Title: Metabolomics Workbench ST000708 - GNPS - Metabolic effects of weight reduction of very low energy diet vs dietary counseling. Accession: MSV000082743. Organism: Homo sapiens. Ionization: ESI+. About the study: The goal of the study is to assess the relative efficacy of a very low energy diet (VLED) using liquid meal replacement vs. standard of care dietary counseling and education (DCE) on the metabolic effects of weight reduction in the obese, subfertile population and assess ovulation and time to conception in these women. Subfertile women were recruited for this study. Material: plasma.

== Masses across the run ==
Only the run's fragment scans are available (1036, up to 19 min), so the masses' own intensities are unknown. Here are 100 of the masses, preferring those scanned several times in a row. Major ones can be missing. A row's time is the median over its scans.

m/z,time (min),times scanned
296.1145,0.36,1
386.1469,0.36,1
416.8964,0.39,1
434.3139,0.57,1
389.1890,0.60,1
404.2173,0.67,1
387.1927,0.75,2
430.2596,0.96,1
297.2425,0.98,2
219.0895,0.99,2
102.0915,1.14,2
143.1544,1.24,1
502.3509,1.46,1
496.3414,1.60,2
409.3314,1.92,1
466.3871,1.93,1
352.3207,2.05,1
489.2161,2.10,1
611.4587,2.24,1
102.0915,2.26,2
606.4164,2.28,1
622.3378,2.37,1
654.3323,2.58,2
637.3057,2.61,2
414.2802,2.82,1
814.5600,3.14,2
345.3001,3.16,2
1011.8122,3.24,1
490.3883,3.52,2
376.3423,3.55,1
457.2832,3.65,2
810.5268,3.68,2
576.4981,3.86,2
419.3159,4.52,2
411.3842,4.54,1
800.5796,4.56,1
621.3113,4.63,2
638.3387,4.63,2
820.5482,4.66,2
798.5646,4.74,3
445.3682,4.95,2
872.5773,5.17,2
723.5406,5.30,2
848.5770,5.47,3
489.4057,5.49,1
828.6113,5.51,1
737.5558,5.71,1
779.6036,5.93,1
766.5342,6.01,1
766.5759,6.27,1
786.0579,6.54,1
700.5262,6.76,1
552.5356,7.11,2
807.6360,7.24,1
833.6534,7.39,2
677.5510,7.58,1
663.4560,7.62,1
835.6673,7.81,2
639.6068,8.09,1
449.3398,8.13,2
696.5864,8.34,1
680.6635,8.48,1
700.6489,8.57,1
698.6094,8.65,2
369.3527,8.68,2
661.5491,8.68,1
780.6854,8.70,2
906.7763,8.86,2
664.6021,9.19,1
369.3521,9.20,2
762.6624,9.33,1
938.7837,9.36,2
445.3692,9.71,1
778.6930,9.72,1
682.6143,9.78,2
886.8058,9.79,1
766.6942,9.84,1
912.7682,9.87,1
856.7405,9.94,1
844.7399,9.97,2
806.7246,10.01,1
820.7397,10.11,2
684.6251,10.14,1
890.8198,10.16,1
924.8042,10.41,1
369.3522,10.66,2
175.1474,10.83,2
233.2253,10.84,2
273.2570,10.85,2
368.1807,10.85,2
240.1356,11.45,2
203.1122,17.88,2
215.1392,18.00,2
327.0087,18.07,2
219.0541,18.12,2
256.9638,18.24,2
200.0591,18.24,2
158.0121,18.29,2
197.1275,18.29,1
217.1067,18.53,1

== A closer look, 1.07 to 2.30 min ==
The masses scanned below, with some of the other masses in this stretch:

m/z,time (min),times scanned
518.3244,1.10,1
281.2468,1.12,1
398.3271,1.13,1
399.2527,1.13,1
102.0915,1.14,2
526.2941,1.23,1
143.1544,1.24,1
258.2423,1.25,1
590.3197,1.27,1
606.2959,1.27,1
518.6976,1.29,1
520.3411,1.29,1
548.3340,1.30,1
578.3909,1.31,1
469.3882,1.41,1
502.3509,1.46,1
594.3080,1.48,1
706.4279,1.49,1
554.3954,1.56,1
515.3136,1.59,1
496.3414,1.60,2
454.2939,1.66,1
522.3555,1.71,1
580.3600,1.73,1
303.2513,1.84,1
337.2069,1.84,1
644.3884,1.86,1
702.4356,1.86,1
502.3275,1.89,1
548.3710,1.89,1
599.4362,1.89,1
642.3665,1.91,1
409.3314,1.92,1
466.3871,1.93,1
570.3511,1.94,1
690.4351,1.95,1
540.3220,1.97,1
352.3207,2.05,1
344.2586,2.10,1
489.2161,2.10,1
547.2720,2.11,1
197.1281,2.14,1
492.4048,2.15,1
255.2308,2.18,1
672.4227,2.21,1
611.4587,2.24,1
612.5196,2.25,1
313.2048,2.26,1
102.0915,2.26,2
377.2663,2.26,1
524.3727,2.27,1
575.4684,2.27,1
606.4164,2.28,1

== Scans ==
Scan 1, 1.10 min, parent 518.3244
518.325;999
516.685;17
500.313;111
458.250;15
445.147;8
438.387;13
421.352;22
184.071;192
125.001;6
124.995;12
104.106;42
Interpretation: Lipid: LPC 18:3 (C26H48NO7P, [M+H]+). Double-bond position and branching are not determined.
Peaks:
104.106 = C5H14NO+
500.313 = C26H47NO6P+
518.325 = C26H49NO7P+ precursor

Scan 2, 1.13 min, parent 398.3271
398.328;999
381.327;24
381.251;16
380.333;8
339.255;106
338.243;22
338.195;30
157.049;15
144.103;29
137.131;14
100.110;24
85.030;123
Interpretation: Level 3: CAR 16:1 | C23H43NO4 | [M+H]+. The chain is known only by its carbons and double bonds.
Peaks:
144.103 = C7H14NO2+
157.049 = C7H9O4+
338.243 = C20H34O4+•
339.255 = C20H35O4+
398.328 = C23H44NO4+ precursor

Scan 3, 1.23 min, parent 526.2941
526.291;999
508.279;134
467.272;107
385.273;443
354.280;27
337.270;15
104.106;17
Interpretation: Fragments are those of a lysophosphatidylethanolamine. Mass fits LPE 22:6, C27H44NO7P, as [M+H]+.
Peaks:
354.280 = C24H36NO+
385.273 = C25H37O3+
508.279 = C27H43NO6P+
526.291 = C27H45NO7P+ precursor

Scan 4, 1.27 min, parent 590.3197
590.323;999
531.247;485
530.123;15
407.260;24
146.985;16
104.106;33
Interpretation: Probably LPC 22:6, C30H50NO7P, as [M+Na]+. Estimated probability 0.73.
Peaks:
407.260 = C27H35O3+
531.247 = C27H41NaO7P+
590.323 = C30H50NNaO7P+ precursor

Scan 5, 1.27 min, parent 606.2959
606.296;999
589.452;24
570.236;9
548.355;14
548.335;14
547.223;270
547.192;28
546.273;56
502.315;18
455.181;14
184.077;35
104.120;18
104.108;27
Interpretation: Comes out with scan 4, and the two masses fit one molecule, C30H50NO7P, as [M+Na]+ there and [M+K]+ here. Without that clue: Precursor loses C3H9N to 547.223, C2H4O2 to 546.273.

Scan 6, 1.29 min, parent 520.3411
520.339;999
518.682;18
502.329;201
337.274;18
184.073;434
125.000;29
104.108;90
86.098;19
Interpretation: Lipid: LPC 18:2 (C26H50NO7P, [M+H]+).
Peaks:
104.108 = C5H14NO+
125.000 = C2H6O4P+
184.073 = C5H15NO4P+
337.274 = C21H37O3+
502.329 = C26H49NO6P+
520.339 = C26H51NO7P+ precursor

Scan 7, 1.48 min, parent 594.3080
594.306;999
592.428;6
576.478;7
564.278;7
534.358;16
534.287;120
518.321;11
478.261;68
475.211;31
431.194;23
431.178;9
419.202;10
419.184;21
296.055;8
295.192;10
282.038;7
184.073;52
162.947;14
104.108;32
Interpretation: Precursor loses C2H4O2 to 534.287. Fragments with one fitting formula: 104.108 C5H14NO+. Possible markers: 104.108 (choline). Formula candidates: C29H49NNaO8S+, score 0.23.

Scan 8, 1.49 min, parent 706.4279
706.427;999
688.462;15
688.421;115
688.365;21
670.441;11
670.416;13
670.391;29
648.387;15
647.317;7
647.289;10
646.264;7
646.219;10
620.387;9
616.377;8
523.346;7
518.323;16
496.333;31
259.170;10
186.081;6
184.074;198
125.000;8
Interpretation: Formula candidates: C35H65NO11P+, score 0.26.

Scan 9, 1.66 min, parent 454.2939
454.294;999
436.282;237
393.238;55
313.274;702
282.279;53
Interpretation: Level 3: LPE 16:0 | C21H44NO7P | [M+H]+.
Peaks:
282.279 = C18H36NO+
313.274 = C19H37O3+
393.238 = C19H38O6P+
436.282 = C21H43NO6P+
454.294 = C21H45NO7P+ precursor

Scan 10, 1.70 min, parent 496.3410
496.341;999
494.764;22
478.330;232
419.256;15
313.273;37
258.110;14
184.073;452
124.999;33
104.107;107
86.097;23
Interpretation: Lipid: LPC 16:0 (C24H50NO7P, [M+H]+).
Peaks:
86.097 = C5H12N+
104.107 = C5H14NO+
124.999 = C2H6O4P+
184.073 = C5H15NO4P+
313.273 = C19H37O3+
478.330 = C24H49NO6P+
496.341 = C24H51NO7P+ precursor

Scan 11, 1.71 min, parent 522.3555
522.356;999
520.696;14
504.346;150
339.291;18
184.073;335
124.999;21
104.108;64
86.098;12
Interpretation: lysophosphatidylcholine; LPC 18:1; C26H52NO7P; [M+H]+.
Peaks:
104.108 = C5H14NO+
124.999 = C2H6O4P+
184.073 = C5H15NO4P+
339.291 = C21H39O3+
504.346 = C26H51NO6P+
522.356 = C26H53NO7P+ precursor

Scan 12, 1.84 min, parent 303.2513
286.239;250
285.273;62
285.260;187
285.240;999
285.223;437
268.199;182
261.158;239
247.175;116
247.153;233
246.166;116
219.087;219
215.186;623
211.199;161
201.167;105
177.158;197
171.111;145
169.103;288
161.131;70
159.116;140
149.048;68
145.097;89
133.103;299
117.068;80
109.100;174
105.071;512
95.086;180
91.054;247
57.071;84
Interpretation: Precursor loses H2O to 285.240. Fragments with one fitting formula: 95.086 C7H11+, 91.054 C7H7+, 57.071 C4H9+. Possible markers: 91.054 (benzyl or tropylium).

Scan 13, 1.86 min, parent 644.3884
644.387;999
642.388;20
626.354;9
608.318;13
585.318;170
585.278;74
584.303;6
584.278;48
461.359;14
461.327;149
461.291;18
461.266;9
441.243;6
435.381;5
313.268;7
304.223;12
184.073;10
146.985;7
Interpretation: Tentatively the lipid PC 23:1;O (C31H60NO9P, [M+Na]+). This scan alone may not settle the call. Estimated probability 0.50.
Peaks:
146.985 = C4H4O4P+
304.223 = C17H31NNaO2+
461.327 = C28H45O5+
461.359 = C27H50NaO4+
585.318 = C28H51NaO9P+
644.387 = C31H60NNaO9P+ precursor

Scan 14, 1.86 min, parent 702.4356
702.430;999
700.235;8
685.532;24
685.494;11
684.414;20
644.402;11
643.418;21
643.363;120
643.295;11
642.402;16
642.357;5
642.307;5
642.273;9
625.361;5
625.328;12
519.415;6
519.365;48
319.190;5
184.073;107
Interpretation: Precursor loses C3H9N to 643.363.

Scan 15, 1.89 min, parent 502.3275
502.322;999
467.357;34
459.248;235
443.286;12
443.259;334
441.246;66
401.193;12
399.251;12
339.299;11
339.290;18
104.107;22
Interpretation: Tentative composition C23H44N5O7+. The call may need more than this one scan.

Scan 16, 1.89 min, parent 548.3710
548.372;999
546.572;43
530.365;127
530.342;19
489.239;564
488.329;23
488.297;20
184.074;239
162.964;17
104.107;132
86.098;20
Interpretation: Level 3: LPC 20:2 | C28H54NO7P | [M+H]+.
Peaks:
104.107 = C5H14NO+
184.074 = C5H15NO4P+
548.372 = C28H55NO7P+ precursor

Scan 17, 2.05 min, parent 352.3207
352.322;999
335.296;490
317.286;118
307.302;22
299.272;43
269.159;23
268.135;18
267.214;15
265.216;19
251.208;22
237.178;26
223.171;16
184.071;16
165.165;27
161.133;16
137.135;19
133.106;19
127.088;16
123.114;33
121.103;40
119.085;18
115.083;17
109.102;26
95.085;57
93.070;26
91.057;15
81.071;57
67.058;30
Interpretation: Composition C22H42NO2+; not identified further. Estimated probability 0.99.
Peaks:
81.071 = C6H9+
93.070 = C7H9+
95.085 = C7H11+
299.272 = C22H35+
317.286 = C22H37O+
335.296 = C22H39O2+
352.322 = C22H42NO2+ precursor

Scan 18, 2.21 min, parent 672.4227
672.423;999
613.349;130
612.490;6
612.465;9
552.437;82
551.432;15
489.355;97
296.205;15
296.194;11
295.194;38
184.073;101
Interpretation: Tentatively the lipid PC 25:1;O (C33H64NO9P, [M+Na]+). Estimated probability 0.67.
Peaks:
295.194 = C20H25NO+•
296.205 = C13H30NO6+
552.437 = C29H63NO6P+
613.349 = C30H55NaO9P+
672.423 = C33H64NNaO9P+ precursor

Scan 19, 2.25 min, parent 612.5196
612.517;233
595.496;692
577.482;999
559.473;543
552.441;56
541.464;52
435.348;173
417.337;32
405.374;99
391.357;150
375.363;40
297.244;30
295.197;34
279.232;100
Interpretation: Ion C36H70NO6+, likely [M+NH4]+ of C36H66O6; structure open. Estimated probability 0.86.
Peaks:
279.232 = C18H31O2+
375.363 = C26H47O+
391.357 = C26H47O2+
405.374 = C27H49O2+
541.464 = C36H61O3+
559.473 = C36H63O4+
577.482 = C36H65O5+
595.496 = C36H67O6+
612.517 = C36H70NO6+ precursor

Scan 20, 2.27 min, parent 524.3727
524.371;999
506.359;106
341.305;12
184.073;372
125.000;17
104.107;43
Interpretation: LPC 18:0, C26H54NO7P, [M+H]+; lysophosphatidylcholine by its class-specific fragments. Branching and the place of the chain on the backbone are not determined.
Peaks:
104.107 = C5H14NO+
125.000 = C2H6O4P+
184.073 = C5H15NO4P+
506.359 = C26H53NO6P+
524.371 = C26H55NO7P+ precursor

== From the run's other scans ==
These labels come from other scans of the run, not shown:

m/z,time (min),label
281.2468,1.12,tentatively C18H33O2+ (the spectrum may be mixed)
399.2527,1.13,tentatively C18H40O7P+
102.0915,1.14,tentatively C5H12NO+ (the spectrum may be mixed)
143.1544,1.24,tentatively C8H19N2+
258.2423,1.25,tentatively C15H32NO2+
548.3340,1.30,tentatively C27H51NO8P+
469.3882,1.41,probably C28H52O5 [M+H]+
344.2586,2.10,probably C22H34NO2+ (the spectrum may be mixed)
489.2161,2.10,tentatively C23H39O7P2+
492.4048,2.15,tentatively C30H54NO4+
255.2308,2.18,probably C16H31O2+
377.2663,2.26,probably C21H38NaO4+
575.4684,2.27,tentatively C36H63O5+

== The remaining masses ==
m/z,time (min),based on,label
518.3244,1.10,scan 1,"LPC 18:3, C26H48NO7P [M+H]+"
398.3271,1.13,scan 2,"CAR 16:1, C23H43NO4 [M+H]+"
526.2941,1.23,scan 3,"LPE 22:6, C27H44NO7P [M+H]+"
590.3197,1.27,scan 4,"likely LPC 22:6, C30H50NO7P [M+Na]+"
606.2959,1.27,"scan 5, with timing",probably [M+K]+ of the molecule that gives 590.3197 (likely LPC 22:6)
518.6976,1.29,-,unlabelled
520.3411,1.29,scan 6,"LPC 18:2, C26H50NO7P [M+H]+"
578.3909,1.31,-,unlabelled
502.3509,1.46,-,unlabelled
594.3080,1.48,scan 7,unlabelled
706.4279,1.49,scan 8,unlabelled
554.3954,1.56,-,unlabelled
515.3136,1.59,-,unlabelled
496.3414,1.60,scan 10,"LPC 16:0, C24H50NO7P [M+H]+"
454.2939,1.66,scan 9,"LPE 16:0, C21H44NO7P [M+H]+"
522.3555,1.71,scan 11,"LPC 18:1, C26H52NO7P [M+H]+"
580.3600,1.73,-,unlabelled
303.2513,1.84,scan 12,unlabelled
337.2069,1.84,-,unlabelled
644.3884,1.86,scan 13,"tentatively PC 23:1;O, C31H60NO9P [M+Na]+"
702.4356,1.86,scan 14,unlabelled
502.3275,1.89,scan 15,tentatively C23H44N5O7+
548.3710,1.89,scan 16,"LPC 20:2, C28H54NO7P [M+H]+"
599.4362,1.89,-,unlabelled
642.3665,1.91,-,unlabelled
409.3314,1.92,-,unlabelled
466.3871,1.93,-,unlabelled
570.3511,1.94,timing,probably [M+Na]+ of the molecule that gives 548.3710 (LPC 20:2)
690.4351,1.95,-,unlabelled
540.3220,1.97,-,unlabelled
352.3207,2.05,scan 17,C22H42NO2+
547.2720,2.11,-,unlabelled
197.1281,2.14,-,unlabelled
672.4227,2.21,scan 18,"tentatively PC 25:1;O, C33H64NO9P [M+Na]+"
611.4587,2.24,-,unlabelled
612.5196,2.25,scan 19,probably C36H66O6 [M+NH4]+
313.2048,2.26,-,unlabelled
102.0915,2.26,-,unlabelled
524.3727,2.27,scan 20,"LPC 18:0, C26H54NO7P [M+H]+"
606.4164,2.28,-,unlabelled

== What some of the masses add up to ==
- At 1.27 min, 2 masses probably come from one molecule, likely LPC 22:6 (C30H50NO7P): 590.3197 [M+Na]+ and 606.2959 [M+K]+.
- At 1.89 min, 2 masses probably come from one molecule, LPC 20:2 (C28H54NO7P): 548.3710 [M+H]+ and 570.3511 [M+Na]+.